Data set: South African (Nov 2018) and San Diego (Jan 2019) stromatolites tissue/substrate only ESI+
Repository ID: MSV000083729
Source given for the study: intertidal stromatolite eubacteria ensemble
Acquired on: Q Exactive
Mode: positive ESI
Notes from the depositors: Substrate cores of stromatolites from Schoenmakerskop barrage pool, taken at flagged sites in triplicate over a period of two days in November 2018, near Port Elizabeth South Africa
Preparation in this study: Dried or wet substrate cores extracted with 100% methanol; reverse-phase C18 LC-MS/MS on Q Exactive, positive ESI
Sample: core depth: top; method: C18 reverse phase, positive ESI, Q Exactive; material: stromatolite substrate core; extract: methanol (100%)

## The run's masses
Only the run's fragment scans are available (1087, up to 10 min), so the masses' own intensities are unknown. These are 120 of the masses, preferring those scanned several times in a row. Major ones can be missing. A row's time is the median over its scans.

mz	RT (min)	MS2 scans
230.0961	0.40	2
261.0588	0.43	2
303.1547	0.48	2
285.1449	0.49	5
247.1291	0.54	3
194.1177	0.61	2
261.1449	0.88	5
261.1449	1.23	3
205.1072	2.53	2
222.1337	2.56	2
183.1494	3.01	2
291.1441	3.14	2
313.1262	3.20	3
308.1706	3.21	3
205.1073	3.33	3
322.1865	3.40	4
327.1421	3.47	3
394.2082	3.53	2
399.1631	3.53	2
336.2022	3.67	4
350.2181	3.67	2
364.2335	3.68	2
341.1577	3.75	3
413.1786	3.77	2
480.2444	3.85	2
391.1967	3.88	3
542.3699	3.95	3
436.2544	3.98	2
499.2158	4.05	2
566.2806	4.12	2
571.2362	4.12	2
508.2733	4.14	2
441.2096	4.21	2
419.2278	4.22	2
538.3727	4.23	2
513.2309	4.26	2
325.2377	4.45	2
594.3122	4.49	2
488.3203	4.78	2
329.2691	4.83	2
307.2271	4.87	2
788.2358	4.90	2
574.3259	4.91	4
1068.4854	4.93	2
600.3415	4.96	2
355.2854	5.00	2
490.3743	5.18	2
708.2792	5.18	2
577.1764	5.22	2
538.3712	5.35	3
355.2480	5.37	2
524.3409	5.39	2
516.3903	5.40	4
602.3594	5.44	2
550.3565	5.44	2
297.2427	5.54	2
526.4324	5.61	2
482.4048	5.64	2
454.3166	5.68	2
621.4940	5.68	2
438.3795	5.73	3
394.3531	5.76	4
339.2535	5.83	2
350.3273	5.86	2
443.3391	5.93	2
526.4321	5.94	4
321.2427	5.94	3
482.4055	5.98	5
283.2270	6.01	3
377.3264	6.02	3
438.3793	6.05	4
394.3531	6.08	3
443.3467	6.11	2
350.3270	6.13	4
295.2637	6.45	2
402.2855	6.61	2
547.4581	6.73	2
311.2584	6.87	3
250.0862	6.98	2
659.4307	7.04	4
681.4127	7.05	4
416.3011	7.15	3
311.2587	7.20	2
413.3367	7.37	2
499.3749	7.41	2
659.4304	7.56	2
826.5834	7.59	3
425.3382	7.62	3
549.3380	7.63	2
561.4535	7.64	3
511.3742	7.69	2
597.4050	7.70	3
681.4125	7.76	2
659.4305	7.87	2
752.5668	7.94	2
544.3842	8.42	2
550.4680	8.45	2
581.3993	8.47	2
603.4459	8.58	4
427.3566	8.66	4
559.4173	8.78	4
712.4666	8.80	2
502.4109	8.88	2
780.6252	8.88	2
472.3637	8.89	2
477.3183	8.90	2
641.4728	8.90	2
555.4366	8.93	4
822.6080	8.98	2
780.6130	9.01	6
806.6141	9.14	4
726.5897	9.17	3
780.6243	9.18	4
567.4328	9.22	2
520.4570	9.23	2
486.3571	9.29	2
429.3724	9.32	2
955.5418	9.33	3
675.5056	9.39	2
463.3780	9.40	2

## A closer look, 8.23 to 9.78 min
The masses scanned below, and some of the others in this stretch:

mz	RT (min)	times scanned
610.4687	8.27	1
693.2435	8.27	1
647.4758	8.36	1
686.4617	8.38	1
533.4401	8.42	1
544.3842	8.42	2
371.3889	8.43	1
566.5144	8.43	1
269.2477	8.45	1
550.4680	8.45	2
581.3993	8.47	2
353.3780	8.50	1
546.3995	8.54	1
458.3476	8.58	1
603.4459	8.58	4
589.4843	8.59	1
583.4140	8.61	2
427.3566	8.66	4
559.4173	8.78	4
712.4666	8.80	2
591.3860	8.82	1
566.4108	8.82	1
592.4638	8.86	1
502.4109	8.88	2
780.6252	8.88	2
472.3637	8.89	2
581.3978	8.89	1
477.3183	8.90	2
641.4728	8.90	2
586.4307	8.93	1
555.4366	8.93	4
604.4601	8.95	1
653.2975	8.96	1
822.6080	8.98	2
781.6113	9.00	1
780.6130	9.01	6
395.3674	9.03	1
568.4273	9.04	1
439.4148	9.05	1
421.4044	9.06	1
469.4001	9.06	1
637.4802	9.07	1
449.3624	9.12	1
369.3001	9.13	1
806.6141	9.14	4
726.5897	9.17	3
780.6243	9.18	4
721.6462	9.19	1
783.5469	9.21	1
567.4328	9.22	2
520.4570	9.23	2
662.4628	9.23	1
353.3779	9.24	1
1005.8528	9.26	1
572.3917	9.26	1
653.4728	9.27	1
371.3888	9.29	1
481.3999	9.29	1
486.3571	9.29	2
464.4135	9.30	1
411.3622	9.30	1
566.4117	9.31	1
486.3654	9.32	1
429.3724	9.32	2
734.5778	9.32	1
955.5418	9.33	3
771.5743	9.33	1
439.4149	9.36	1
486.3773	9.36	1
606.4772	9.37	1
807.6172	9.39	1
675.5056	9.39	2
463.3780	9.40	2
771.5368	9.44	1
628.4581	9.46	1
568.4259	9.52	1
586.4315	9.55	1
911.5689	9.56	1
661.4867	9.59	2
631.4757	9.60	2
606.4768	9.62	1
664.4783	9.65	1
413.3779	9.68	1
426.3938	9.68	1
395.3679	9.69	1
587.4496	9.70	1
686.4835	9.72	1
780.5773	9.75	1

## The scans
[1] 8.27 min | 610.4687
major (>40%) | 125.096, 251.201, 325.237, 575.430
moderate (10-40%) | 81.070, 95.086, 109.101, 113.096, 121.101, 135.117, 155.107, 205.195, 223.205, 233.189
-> Ion formula probably C35H64NO7+.
Annotated peaks: 81.070 C6H9+ | 95.086 C7H11+ | 109.101 C8H13+ | 113.096 C7H13O+ | 121.101 C9H13+ | 125.096 C8H13O+ | 135.117 C10H15+ | 155.107 C9H15O2+ | 205.195 C15H25+ | 223.205 C15H27O+ | 233.189 C16H25O+ | 251.201 C16H27O2+ | 325.237 C19H33O4+ | 575.430 C35H59O6+ loss of H2O + NH3

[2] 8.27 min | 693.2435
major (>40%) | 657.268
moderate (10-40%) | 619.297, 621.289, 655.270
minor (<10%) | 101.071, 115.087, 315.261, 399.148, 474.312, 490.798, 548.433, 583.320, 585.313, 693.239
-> Precursor loses HCl to 657.268. Low-mass fragments fit 115.087 C5H11N2O+, 101.071 C4H9N2O+.

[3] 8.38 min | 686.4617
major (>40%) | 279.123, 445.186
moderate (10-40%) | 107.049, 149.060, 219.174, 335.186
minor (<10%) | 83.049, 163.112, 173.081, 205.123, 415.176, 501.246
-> C40H64NO8+; most likely C40H60O8 as [M+NH4]+. No structure assigned. Likely class: Benzene and substituted derivatives.
Annotated peaks: 83.049 C5H7O+ | 107.049 C7H7O+ | 149.060 C9H9O2+ | 163.112 C11H15O+ | 173.081 C8H13O4+ | 205.123 C13H17O2+ | 219.174 C15H23O+ | 279.123 C15H19O5+ | 335.186 C19H27O5+ | 415.176 C23H27O7+ | 445.186 C24H29O8+ | 501.246 C28H37O8+
Ranked candidates for C40H60O8 [M+NH4]+: CC(C)(C)c1cc(CCC(=O)OCC2(COC(=O)CCc3cc(C(C)(C)C)c(O)c(C(C)(C)C)c3)COCOC2)cc(C(C)(C)C)c1O (in silico), p=19% | CC(COC=O)(COC(=O)CCc1cc(C(C)(C)C)c(O)c(C(C)(C)C)c1)COC(=O)CCc1cc(C(C)(C)C)c(O)c(C(C)(C)C)c1, p=5% | other, p=76%

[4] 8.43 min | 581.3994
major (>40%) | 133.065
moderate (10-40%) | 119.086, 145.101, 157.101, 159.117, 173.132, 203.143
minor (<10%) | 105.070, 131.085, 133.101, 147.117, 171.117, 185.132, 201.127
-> The ion is C40H53O3+.
Annotated peaks: 105.070 C8H9+ | 119.086 C9H11+ | 131.085 C10H11+ | 133.065 C9H9O+ | 133.101 C10H13+ | 145.101 C11H13+ | 147.117 C11H15+ | 157.101 C12H13+ | 159.117 C12H15+ | 171.117 C13H15+ | 173.132 C13H17+ | 185.132 C14H17+ | 201.127 C14H17O+ | 203.143 C14H19O+

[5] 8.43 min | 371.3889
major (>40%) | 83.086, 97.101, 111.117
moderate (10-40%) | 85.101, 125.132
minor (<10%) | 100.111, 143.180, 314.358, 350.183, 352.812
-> C24H51O2+; most likely C24H50O2 as [M+H]+. No structure assigned. Likely class: Fatty Acyls.
Annotated peaks: 83.086 C6H11+ | 85.101 C6H13+ | 97.101 C7H13+ | 111.117 C8H15+ | 125.132 C9H17+ | 143.180 C10H23+
Ranked candidates for C24H50O2 [M+H]+: tetracosane-1,14-diol, CCCCCCCCCCC(O)CCCCCCCCCCCCCO, p=8% | tetracosane-1,15-diol, CCCCCCCCCC(O)CCCCCCCCCCCCCCO, p=8% | tetracosane-1,12-diol, CCCCCCCCCCCCC(O)CCCCCCCCCCCO, p=8% | 1,24-Tetracosanediol, OCCCCCCCCCCCCCCCCCCCCCCCCO, p=5% | CCCCCCCCCCCC(O)CCCCCCCCCCCCO (in silico), p=4% | other, p=67%

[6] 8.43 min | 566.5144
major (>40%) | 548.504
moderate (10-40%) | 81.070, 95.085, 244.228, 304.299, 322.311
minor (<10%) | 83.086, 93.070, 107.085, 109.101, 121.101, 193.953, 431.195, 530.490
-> Probably Cer 35:2;O3, C35H67NO4, as [M+H]+.
Annotated peaks: 81.070 C6H9+ | 83.086 C6H11+ | 93.070 C7H9+ | 95.085 C7H11+ | 107.085 C8H11+ | 109.101 C8H13+ | 121.101 C9H13+ | 244.228 C14H30NO2+ | 304.299 C21H38N+ | 322.311 C21H40NO+ | 548.504 C35H66NO3+ loss of H2O

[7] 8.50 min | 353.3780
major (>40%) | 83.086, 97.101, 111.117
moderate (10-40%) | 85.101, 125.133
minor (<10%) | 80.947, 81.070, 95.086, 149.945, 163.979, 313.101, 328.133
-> Elutes with scan 5, and together they fit one molecule, C24H50O2, as [M+H]+ there and [M+H-H2O]+ here. The ion is then C24H49O+.
Annotated peaks: 81.070 C6H9+ | 83.086 C6H11+ | 85.101 C6H13+ | 95.086 C7H11+ | 97.101 C7H13+ | 111.117 C8H15+ | 125.133 C9H17+

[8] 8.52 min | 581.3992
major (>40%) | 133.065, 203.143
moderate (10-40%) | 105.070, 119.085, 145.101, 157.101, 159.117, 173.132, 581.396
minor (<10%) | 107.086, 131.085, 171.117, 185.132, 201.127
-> C40H53O3+; most likely C40H52O3 as [M+H]+. No structure assigned. Likely class: Prenol lipids.
Annotated peaks: 105.070 C8H9+ | 107.086 C8H11+ | 119.085 C9H11+ | 131.085 C10H11+ | 133.065 C9H9O+ | 145.101 C11H13+ | 157.101 C12H13+ | 159.117 C12H15+ | 171.117 C13H15+ | 173.132 C13H17+ | 185.132 C14H17+ | 201.127 C14H17O+ | 203.143 C14H19O+ | 581.396 precursor
Ranked candidates for C40H52O3 [M+H]+: Phoenicoxanthin, CC(C=CC=C(C)C=CC1=C(C)C(=O)CCC1(C)C)=CC=CC=C(C)C=CC=C(C)C=CC1=C(C)C(=O)C(O)CC1(C)C, p=15% | other, p=85%

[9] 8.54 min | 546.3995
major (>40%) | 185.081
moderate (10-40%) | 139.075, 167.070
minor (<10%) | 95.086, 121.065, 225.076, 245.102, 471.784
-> Formula candidates: C29H56NO8+ 0.67. Assuming C29H56NO8+: fragment formulas: 245.102 C11H17O6+, 185.081 C9H13O4+, 167.070 C9H11O3+, 139.075 C8H11O2+, 121.065 C8H9O+.

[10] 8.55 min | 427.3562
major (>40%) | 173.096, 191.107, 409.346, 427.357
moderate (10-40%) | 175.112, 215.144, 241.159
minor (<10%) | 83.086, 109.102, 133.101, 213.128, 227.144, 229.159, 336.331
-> C29H47O2+; most likely C29H46O2 as [M+H]+. No structure assigned. Likely class: Steroids and steroid derivatives.
Annotated peaks: 83.086 C6H11+ | 109.102 C8H13+ | 133.101 C10H13+ | 173.096 C12H13O+ | 175.112 C12H15O+ | 191.107 C12H15O2+ | 213.128 C15H17O+ | 215.144 C15H19O+ | 227.144 C16H19O+ | 229.159 C16H21O+ | 241.159 C17H21O+ | 409.346 C29H45O+ loss of H2O | 427.357 precursor
Ranked candidates for C29H46O2 [M+H]+: CCC(CCC(C)C1CCC2C3=C(CCC21C)C1(C)CCC(O)CC1=CC3=O)C(C)C, p=31% | other, p=69%

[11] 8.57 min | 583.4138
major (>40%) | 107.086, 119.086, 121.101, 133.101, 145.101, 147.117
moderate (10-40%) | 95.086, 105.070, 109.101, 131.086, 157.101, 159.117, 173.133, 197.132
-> Level 3: related to the [M+H]+ ion of Astaxanthin, CC(C=CC=C(C)C=CC1C(C)C(=O)C(=O)CC1(C)C)=CC=CC=C(C)C=CC=C(C)C=CC1C(C)C(=O)C(=O)CC1(C)C, with +H2 -O (-13.9793 Da). That gives C40H54O3 ([M+H]+). Reads as a carbonyl reduced to CH2. The formula is firmer than the structure.
Annotated peaks: 95.086 C7H11+ | 105.070 C8H9+ | 107.086 C8H11+ | 109.101 C8H13+ | 119.086 C9H11+ | 121.101 C9H13+ | 131.086 C10H11+ | 133.101 C10H13+ | 145.101 C11H13+ | 147.117 C11H15+ | 157.101 C12H13+ | 159.117 C12H15+ | 173.133 C13H17+ | 197.132 C15H17+

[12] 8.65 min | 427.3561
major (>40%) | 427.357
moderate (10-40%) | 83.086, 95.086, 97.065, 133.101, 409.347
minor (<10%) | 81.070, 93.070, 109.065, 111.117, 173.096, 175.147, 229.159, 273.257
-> The ion is C29H47O2+. Likely class: Steroids and steroid derivatives.
Annotated peaks: 81.070 C6H9+ | 83.086 C6H11+ | 93.070 C7H9+ | 95.086 C7H11+ | 97.065 C6H9O+ | 109.065 C7H9O+ | 111.117 C8H15+ | 133.101 C10H13+ | 173.096 C12H13O+ | 175.147 C13H19+ | 229.159 C16H21O+ | 273.257 C20H33+ | 409.347 C29H45O+ loss of H2O | 427.357 precursor

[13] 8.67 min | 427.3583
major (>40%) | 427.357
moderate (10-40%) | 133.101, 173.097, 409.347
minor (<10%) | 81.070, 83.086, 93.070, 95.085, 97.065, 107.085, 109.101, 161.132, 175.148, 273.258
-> C29H47O2+; most likely C29H46O2 as [M+H]+. No structure assigned. Likely class: Steroids and steroid derivatives.
Annotated peaks: 81.070 C6H9+ | 83.086 C6H11+ | 93.070 C7H9+ | 95.085 C7H11+ | 97.065 C6H9O+ | 107.085 C8H11+ | 109.101 C8H13+ | 133.101 C10H13+ | 161.132 C12H17+ | 173.097 C12H13O+ | 175.148 C13H19+ | 273.258 C20H33+ | 409.347 C29H45O+ loss of H2O | 427.357 precursor
Ranked candidates for C29H46O2 [M+H]+: Stigmast-4-ene-3,6-dione, CCC(CCC(C)C1CCC2C3CC(=O)C4=CC(=O)CCC4(C)C3CCC12C)C(C)C, p=14% | other, p=86%

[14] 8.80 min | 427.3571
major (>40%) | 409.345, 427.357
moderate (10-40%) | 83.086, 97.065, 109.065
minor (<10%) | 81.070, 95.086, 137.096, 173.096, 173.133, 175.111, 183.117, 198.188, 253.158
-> The ion is C29H47O2+. Likely class: Steroids and steroid derivatives.
Annotated peaks: 81.070 C6H9+ | 83.086 C6H11+ | 95.086 C7H11+ | 97.065 C6H9O+ | 109.065 C7H9O+ | 137.096 C9H13O+ | 173.096 C12H13O+ | 173.133 C13H17+ | 183.117 C14H15+ | 409.345 C29H45O+ loss of H2O | 427.357 precursor

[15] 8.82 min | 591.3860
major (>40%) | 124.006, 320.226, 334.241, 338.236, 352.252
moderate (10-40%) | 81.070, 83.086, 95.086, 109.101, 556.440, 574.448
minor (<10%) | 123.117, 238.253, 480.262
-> Low-mass fragments fit 123.117 C9H15+, 109.101 C8H13+, 95.086 C7H11+, 83.086 C6H11+, 81.070 C6H9+.

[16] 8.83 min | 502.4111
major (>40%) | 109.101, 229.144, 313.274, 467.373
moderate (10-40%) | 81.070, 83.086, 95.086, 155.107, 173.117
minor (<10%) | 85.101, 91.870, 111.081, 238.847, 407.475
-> The ion is C28H56NO6+. Likely class: Glycerolipids.
Annotated peaks: 81.070 C6H9+ | 83.086 C6H11+ | 85.101 C6H13+ | 95.086 C7H11+ | 109.101 C8H13+ | 111.081 C7H11O+ | 155.107 C9H15O2+ | 173.117 C9H17O3+ | 229.144 C12H21O4+ | 313.274 C19H37O3+ | 467.373 C28H51O5+ loss of H2O + NH3

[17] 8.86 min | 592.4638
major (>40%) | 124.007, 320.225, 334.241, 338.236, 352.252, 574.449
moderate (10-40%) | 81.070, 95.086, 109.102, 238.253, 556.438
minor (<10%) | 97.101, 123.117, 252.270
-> C32H66NO6S+; most likely C32H65NO6S as [M+H]+. No structure assigned. Likely class: Fatty Acyls.
Annotated peaks: 81.070 C6H9+ | 95.086 C7H11+ | 97.101 C7H13+ | 109.102 C8H13+ | 123.117 C9H15+ | 124.007 C2H6NO3S+ | 238.253 C16H32N+ | 252.270 C17H34N+ | 320.225 C16H34NO3S+ | 334.241 C17H36NO3S+ | 338.236 C16H36NO4S+ | 352.252 C17H38NO4S+ | 556.438 C32H62NO4S+ loss of 2 H2O | 574.449 C32H64NO5S+ loss of H2O
Ranked candidates for C32H65NO6S [M+H]+: CC(C)CCCCCCCCCCCC(O)C(CS(=O)(=O)O)NC(=O)C(O)CCCCCCCCCCC(C)C, p=23% | CCCCCCCCCCCCCCC(O)C(CS(=O)(=O)O)NC(=O)C(O)CCCCCCCCCCCCC, p=3% | other, p=74%

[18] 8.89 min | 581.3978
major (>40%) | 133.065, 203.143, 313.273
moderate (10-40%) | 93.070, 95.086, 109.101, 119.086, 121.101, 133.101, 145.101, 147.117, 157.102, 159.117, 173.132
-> C40H53O3+; most likely C40H52O3 as [M+H]+. No structure assigned. Likely class: Prenol lipids.
Annotated peaks: 93.070 C7H9+ | 95.086 C7H11+ | 109.101 C8H13+ | 119.086 C9H11+ | 121.101 C9H13+ | 133.065 C9H9O+ | 133.101 C10H13+ | 145.101 C11H13+ | 147.117 C11H15+ | 157.102 C12H13+ | 159.117 C12H15+ | 173.132 C13H17+ | 203.143 C14H19O+ | 313.273 C19H37O3+
Ranked candidates for C40H52O3 [M+H]+: Phoenicoxanthin, CC(C=CC=C(C)C=CC1=C(C)C(=O)CCC1(C)C)=CC=CC=C(C)C=CC=C(C)C=CC1=C(C)C(=O)C(O)CC1(C)C, p=15% | other, p=85%

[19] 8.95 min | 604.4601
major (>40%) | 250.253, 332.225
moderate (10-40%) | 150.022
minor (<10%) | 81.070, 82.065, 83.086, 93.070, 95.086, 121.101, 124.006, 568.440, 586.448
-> C33H66NO6S+; most likely C33H65NO6S as [M+H]+. No structure assigned. Likely class: Fatty Acyls.
Annotated peaks: 82.065 C5H8N+ | 150.022 C4H8NO3S+ | 250.253 C17H32N+ | 332.225 C17H34NO3S+ | 586.448 C33H64NO5S+ loss of H2O
Ranked candidates for C33H65NO6S [M+H]+: CC(C)CCCCCCCCCC=CC(O)C(CS(=O)(=O)O)NC(=O)C(O)CCCCCCCCCCCC(C)C (in silico), p=19% | CCCCCCCCCCCCC=CC(O)C(CS(=O)(=O)O)NC(=O)C(O)CCCCCCCCCCCCCC, p=7% | other, p=74%

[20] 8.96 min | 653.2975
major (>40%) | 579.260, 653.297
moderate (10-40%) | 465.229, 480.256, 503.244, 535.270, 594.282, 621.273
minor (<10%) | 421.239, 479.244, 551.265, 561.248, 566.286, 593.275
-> C37H41N4O7+; most likely C37H40N4O7 as [M+H]+. No structure assigned. Likely class: Tetrapyrroles and derivatives.
Annotated peaks: 551.265 C33H35N4O4+ | 579.260 C34H35N4O5+ loss of C3H6O2 | 593.275 C35H37N4O5+ loss of C2H4O2 | 621.273 C36H37N4O6+ loss of CH4O | 653.297 precursor
Ranked candidates for C37H40N4O7 [M+H]+: C=Cc1c(C)c2cc3nc(c4c5nc(cc6[nH]c(cc1[nH]2)c(C)c6CC)C(C)=C5C(=O)OC4(OC)C(=O)OC)C(CCC(=O)OC)C3C, p=30% | C=Cc1c2[nH]c(c1C)C=C1N=C(C(=C(O)C(=O)OC)C3=NC(=CC4=NC(=C2)C(C)=C4CC)C(C)=C3C(=O)OC)C(CCC(=O)OC)C1C, p=24% | CCC1=C(C=O)c2cc3[nH]c(cc4nc(c5c6[nH]c(cc1n2)c(C)c6C(=O)C5(OC)C(=O)OC)C(CCC(=O)OC)C4C)c(C)c3CC (in silico), p=3% | other, p=43%

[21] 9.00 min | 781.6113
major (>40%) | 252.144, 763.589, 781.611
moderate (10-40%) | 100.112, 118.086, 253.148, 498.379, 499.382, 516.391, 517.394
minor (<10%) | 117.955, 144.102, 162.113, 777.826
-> Low-mass fragments fit 162.113 C7H16NO3+, 144.102 C7H14NO2+, 118.086 C5H12NO2+, 100.112 C6H14N+.

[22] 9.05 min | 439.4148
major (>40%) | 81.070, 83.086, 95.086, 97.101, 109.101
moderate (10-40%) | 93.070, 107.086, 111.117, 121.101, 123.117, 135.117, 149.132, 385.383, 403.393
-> The ion is C28H55O3+.
Annotated peaks: 81.070 C6H9+ | 83.086 C6H11+ | 93.070 C7H9+ | 95.086 C7H11+ | 97.101 C7H13+ | 107.086 C8H11+ | 109.101 C8H13+ | 111.117 C8H15+ | 121.101 C9H13+ | 123.117 C9H15+ | 135.117 C10H15+ | 149.132 C11H17+ | 385.383 C28H49+ loss of 3 H2O | 403.393 C28H51O+ loss of 2 H2O

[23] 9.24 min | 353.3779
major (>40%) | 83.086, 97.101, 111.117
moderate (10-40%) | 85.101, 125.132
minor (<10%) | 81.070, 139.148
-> The ion is C24H49O+.
Annotated peaks: 81.070 C6H9+ | 83.086 C6H11+ | 85.101 C6H13+ | 97.101 C7H13+ | 111.117 C8H15+ | 125.132 C9H17+

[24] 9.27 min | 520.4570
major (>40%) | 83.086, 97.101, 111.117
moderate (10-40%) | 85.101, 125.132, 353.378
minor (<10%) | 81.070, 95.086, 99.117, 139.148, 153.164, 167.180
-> C29H62NO6+; most likely C29H58O6 as [M+NH4]+. No structure assigned.
Annotated peaks: 81.070 C6H9+ | 83.086 C6H11+ | 85.101 C6H13+ | 97.101 C7H13+ | 99.117 C7H15+ | 111.117 C8H15+ | 125.132 C9H17+ | 139.148 C10H19+ | 153.164 C11H21+ | 353.378 C24H49O+

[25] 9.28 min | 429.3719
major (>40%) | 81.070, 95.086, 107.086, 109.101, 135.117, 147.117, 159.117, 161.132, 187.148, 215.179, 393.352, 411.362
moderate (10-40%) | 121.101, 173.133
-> The ion is C29H49O2+. Likely class: Steroids and steroid derivatives.
Annotated peaks: 81.070 C6H9+ | 95.086 C7H11+ | 107.086 C8H11+ | 109.101 C8H13+ | 121.101 C9H13+ | 135.117 C10H15+ | 147.117 C11H15+ | 159.117 C12H15+ | 161.132 C12H17+ | 173.133 C13H17+ | 187.148 C14H19+ | 215.179 C16H23+ | 393.352 C29H45+ loss of 2 H2O | 411.362 C29H47O+ loss of H2O

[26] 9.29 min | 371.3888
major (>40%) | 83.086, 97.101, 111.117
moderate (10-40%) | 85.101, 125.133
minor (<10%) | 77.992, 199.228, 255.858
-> C24H51O2+; most likely C24H50O2 as [M+H]+. No structure assigned. Likely class: Fatty Acyls.
Annotated peaks: 83.086 C6H11+ | 85.101 C6H13+ | 97.101 C7H13+ | 111.117 C8H15+ | 125.133 C9H17+
Ranked candidates for C24H50O2 [M+H]+: tetracosane-1,14-diol, CCCCCCCCCCC(O)CCCCCCCCCCCCCO, p=8% | tetracosane-1,15-diol, CCCCCCCCCC(O)CCCCCCCCCCCCCCO, p=8% | tetracosane-1,12-diol, CCCCCCCCCCCCC(O)CCCCCCCCCCCO, p=8% | 1,24-Tetracosanediol, OCCCCCCCCCCCCCCCCCCCCCCCCO, p=5% | CCCCCCCCCCCC(O)CCCCCCCCCCCCO (in silico), p=4% | other, p=67%

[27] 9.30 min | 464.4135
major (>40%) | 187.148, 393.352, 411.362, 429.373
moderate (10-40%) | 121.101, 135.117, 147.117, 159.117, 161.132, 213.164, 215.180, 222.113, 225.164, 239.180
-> Low-mass fragments fit 161.132 C12H17+, 159.117 C12H15+, 147.117 C11H15+, 135.117 C10H15+, 121.101 C9H13+.

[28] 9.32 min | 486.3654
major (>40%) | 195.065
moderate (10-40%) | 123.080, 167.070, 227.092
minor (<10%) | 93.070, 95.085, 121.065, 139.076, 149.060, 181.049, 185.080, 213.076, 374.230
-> Low-mass fragments fit 123.080 C8H11O+, 93.070 C7H9+.

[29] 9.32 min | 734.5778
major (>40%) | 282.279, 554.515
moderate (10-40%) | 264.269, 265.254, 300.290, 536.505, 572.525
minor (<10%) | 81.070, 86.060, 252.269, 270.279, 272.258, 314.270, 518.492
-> C40H80NO10+; most likely C40H79NO10 as [M+H]+. No structure assigned. Likely class: Sphingolipids.
Annotated peaks: 86.060 C4H8NO+ | 252.269 C17H34N+ | 264.269 C18H34N+ | 265.254 C18H33O+ | 270.279 C17H36NO+ | 272.258 C16H34NO2+ | 282.279 C18H36NO+ | 300.290 C18H38NO2+ | 536.505 C34H66NO3+ | 554.515 C34H68NO4+ | 572.525 C34H70NO5+

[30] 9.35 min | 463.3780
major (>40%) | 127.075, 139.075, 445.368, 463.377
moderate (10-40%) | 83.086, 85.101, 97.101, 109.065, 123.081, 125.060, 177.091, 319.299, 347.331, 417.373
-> The ion is C29H51O4+.
Annotated peaks: 83.086 C6H11+ | 85.101 C6H13+ | 97.101 C7H13+ | 109.065 C7H9O+ | 123.081 C8H11O+ | 125.060 C7H9O2+ | 127.075 C7H11O2+ | 139.075 C8H11O2+ | 177.091 C11H13O2+ | 319.299 C22H39O+ | 347.331 C24H43O+ | 417.373 C28H49O2+ loss of CH2O2 | 445.368 C29H49O3+ loss of H2O | 463.377 precursor

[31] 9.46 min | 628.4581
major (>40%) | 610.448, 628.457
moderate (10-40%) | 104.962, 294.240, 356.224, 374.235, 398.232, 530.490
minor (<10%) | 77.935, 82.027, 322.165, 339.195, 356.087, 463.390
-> Ion formula probably C33H67NNaO6S+.
Annotated peaks: 82.027 C2H5NNaO+ | 104.962 H2NaO3S+ | 294.240 C16H33NNaO2+ | 356.224 C17H35NNaO3S+ | 398.232 C19H37NNaO4S+ | 530.490 C33H65NNaO2+ loss of H2O4S | 610.448 C33H65NNaO5S+ loss of H2O | 628.457 precursor

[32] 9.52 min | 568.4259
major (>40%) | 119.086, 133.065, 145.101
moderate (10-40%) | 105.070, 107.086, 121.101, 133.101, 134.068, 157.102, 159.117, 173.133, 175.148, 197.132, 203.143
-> Formula candidates: C38H54N3O+ 0.24. Low-mass fragments fit 173.133 C13H17+, 159.117 C12H15+, 157.102 C12H13+, 145.101 C11H13+, 133.101 C10H13+, 121.101 C9H13+, 119.086 C9H11+, 107.086 C8H11+, 105.070 C8H9+.

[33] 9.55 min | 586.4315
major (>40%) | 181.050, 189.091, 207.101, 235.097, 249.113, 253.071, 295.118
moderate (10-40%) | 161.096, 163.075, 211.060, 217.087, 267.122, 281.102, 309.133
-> Unassigned.

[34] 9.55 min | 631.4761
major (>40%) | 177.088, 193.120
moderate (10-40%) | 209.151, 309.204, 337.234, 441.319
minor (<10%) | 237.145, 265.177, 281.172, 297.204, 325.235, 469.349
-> No annotation.

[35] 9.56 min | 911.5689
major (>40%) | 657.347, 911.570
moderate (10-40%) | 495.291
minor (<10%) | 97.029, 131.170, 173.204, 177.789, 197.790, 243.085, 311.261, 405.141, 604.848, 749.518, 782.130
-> Precursor loses C6H10O5 to 749.518. Low-mass fragments fit 97.029 C5H5O2+.

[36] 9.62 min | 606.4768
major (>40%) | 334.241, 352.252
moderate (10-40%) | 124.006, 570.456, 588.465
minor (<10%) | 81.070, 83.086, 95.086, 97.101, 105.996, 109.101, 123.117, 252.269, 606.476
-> C33H68NO6S+; most likely C33H67NO6S as [M+H]+. No structure assigned. Likely class: Fatty Acyls.
Annotated peaks: 81.070 C6H9+ | 83.086 C6H11+ | 95.086 C7H11+ | 97.101 C7H13+ | 105.996 C2H4NO2S+ | 109.101 C8H13+ | 123.117 C9H15+ | 124.006 C2H6NO3S+ | 252.269 C17H34N+ | 334.241 C17H36NO3S+ | 352.252 C17H38NO4S+ | 570.456 C33H64NO4S+ loss of 2 H2O | 588.465 C33H66NO5S+ loss of H2O | 606.476 precursor
Ranked candidates for C33H67NO6S [M+H]+: CC(C)CCCCCCCCCCCC(O)C(=O)NC(CS(=O)(=O)O)C(O)CCCCCCCCCCCC(C)C (in silico), p=7% | CCCCCCCCCCCCCCC(O)C(=O)NC(CS(=O)(=O)O)C(O)CCCCCCCCCCCCCC, p=4% | other, p=89%

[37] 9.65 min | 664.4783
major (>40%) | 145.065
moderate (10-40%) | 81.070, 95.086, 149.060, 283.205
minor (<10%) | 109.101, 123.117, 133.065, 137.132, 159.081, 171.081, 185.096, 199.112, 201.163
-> Formula candidates: C38H66NO8+ 0.84. Top candidate: [M+H]+ of C38H65NO8. Assuming C38H66NO8+: fragments: 283.205 C20H27O+, 201.163 C15H21+, 199.112 C14H15O+, 185.096 C13H13O+, 171.081 C12H11O+, 159.081 C11H11O+, 149.060 C9H9O2+, 145.065 C10H9O+, 137.132 C10H17+, 133.065 C9H9O+, 123.117 C9H15+, 109.101 C8H13+, 95.086 C7H11+, 81.070 C6H9+.

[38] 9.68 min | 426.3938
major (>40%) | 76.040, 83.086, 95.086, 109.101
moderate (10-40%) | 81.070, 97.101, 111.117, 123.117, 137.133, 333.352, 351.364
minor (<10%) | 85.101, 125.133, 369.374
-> C26H52NO3+; most likely C26H51NO3 as [M+H]+. No structure assigned.
Annotated peaks: 76.040 C2H6NO2+ | 81.070 C6H9+ | 83.086 C6H11+ | 85.101 C6H13+ | 95.086 C7H11+ | 97.101 C7H13+ | 109.101 C8H13+ | 111.117 C8H15+ | 123.117 C9H15+ | 125.133 C9H17+ | 137.133 C10H17+ | 333.352 C24H45+ loss of C2H7NO3 | 369.374 C24H49O2+ loss of C2H3NO

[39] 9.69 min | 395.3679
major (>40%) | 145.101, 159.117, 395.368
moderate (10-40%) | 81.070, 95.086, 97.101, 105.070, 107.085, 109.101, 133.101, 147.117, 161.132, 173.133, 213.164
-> Ion formula probably C29H47+. Likely class: Steroids and steroid derivatives.
Annotated peaks: 81.070 C6H9+ | 95.086 C7H11+ | 97.101 C7H13+ | 105.070 C8H9+ | 107.085 C8H11+ | 109.101 C8H13+ | 133.101 C10H13+ | 145.101 C11H13+ | 147.117 C11H15+ | 159.117 C12H15+ | 161.132 C12H17+ | 173.133 C13H17+ | 213.164 C16H21+ | 395.368 precursor
Ranked candidates: Ikshusterol, CCC(CCC(C)C1CCC2C3C(O)C=C4CC(O)CCC4(C)C3CCC12C)C(C)C as [M+H-2H2O]+, p=19% | Stigmast-4-ene-3,6-diol, CCC(CCC(C)C1CCC2C3CC(O)C4=CC(O)CCC4(C)C3CCC12C)C(C)C as [M+H-2H2O]+, p=4% | CCC(CCC(C)C1CCC2C3C=CC4=CC=CCC4(C)C3CCC12C)C(C)C as [M+H]+, p=4% | other, p=73%

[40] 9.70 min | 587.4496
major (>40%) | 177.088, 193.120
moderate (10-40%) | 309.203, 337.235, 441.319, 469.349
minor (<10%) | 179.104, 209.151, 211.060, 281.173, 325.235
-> Unassigned.

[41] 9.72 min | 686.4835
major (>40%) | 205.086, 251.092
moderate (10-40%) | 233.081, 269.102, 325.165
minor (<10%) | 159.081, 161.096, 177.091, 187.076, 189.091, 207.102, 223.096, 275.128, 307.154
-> C37H68NO10+; most likely C37H64O10 as [M+NH4]+. No structure assigned.
Annotated peaks: 161.096 C11H13O+ | 177.091 C11H13O2+ | 187.076 C12H11O2+ | 189.091 C12H13O2+ | 205.086 C12H13O3+ | 207.102 C12H15O3+ | 223.096 C12H15O4+ | 233.081 C13H13O4+ | 251.092 C13H15O5+ | 269.102 C13H17O6+ | 325.165 C17H25O6+

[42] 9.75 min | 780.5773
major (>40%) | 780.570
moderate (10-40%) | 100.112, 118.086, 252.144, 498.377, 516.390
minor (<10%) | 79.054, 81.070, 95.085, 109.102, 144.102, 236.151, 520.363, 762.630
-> [M+H]+ of DGTS 38:8, C48H77NO7 (rule-based lipid annotation).
Annotated peaks: 79.054 C6H7+ | 81.070 C6H9+ | 95.085 C7H11+ | 100.112 C6H14N+ | 109.102 C8H13+ | 118.086 C5H12NO2+ | 144.102 C7H14NO2+ | 252.144 C10H22NO6+ | 498.377 C28H52NO6+ | 516.390 C28H54NO7+ | 520.363 C30H50NO6+ | 780.570 precursor

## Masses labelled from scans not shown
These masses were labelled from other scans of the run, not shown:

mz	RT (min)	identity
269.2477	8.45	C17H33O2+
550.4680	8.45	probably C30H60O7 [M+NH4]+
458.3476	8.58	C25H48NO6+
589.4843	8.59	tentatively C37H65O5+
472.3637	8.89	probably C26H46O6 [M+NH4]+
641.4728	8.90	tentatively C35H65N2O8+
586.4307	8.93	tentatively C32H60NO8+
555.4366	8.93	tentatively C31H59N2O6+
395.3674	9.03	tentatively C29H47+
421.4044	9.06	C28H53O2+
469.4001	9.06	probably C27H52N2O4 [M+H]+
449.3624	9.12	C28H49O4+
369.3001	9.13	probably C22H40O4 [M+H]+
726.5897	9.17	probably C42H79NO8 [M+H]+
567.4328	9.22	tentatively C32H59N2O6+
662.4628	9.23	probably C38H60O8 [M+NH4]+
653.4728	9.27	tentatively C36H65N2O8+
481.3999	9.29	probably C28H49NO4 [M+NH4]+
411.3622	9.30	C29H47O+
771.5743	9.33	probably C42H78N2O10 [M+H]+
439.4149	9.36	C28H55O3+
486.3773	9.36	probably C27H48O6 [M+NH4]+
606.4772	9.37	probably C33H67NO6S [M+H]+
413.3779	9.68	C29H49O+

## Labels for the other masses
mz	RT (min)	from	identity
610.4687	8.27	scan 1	tentatively C35H64NO7+
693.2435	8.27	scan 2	unassigned
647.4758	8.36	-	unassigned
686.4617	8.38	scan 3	probably C40H60O8 [M+NH4]+
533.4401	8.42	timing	probably [M+H]+ of the molecule that gives 550.4680 (C30H60O7)
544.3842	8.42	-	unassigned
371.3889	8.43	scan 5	probably C24H50O2 [M+H]+
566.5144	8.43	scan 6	likely Cer 35:2;O3, C35H67NO4 [M+H]+
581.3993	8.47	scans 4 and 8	probably C40H52O3 [M+H]+
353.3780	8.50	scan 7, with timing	probably [M+H-H2O]+ of the molecule that gives 371.3889 (C24H50O2)
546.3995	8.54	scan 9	unassigned
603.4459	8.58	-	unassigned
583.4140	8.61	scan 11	probably C40H54O3 [M+H]+
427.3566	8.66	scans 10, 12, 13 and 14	probably C29H46O2 [M+H]+
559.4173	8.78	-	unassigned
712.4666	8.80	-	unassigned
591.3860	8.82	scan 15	unassigned
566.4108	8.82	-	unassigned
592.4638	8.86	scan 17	probably C32H65NO6S [M+H]+
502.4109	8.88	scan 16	C28H56NO6+
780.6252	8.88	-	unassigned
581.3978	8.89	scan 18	probably C40H52O3 [M+H]+
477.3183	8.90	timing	probably [M+Na]+ of the molecule that gives 472.3637 (C26H46O6)
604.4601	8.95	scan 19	probably C33H65NO6S [M+H]+
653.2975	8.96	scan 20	probably C37H40N4O7 [M+H]+
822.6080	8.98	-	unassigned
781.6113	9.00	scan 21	unassigned
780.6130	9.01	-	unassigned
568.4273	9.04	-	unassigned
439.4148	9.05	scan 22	C28H55O3+
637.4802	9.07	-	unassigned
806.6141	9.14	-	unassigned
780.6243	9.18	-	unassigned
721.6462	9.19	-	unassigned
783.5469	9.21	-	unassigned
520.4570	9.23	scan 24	probably C29H58O6 [M+NH4]+
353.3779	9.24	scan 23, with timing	probably [M+H-H2O]+ of the molecule that gives 371.3888 (C24H50O2)
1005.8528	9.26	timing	probably [2M+H]+ of the molecule that gives 520.4570 (C29H58O6)
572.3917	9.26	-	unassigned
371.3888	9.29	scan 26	probably C24H50O2 [M+H]+
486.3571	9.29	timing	probably [M+Na]+ of the molecule that gives 481.3999 (C28H49NO4)
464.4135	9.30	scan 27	unassigned
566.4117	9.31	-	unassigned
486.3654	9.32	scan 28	unassigned
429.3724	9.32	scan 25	C29H49O2+
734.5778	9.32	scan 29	probably C40H79NO10 [M+H]+
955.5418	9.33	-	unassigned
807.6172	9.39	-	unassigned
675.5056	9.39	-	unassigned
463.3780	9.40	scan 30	C29H51O4+
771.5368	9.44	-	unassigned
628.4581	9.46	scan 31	tentatively C33H67NNaO6S+
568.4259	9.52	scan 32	unassigned
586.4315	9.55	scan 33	unassigned
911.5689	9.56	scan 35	unassigned
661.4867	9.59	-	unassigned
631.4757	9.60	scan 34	unassigned
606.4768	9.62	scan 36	probably C33H67NO6S [M+H]+
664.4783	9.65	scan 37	unassigned
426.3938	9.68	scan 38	probably C26H51NO3 [M+H]+
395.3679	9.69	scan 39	tentatively C29H47+
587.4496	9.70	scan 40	unassigned
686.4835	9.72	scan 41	probably C37H64O10 [M+NH4]+
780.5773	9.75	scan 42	DGTS 38:8, C48H77NO7 [M+H]+

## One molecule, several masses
- At 8.43 min, 2 masses probably come from one molecule, C24H50O2: 371.3889 [M+H]+ and 353.3780 [M+H-H2O]+.
- At 8.45 min, 2 masses probably come from one molecule, C30H60O7: 550.4680 [M+NH4]+ and 533.4401 [M+H]+.
- At 8.89 min, 2 masses probably come from one molecule, C26H46O6: 472.3637 [M+NH4]+ and 477.3183 [M+Na]+.
- At 9.23 min, 2 masses probably come from one molecule, C29H58O6: 520.4570 [M+NH4]+ and 1005.8528 [2M+H]+.
- At 9.29 min, 2 masses probably come from one molecule, C24H50O2: 371.3888 [M+H]+ and 353.3779 [M+H-H2O]+.
- At 9.29 min, 2 masses probably come from one molecule, C28H49NO4: 481.3999 [M+NH4]+ and 486.3571 [M+Na]+.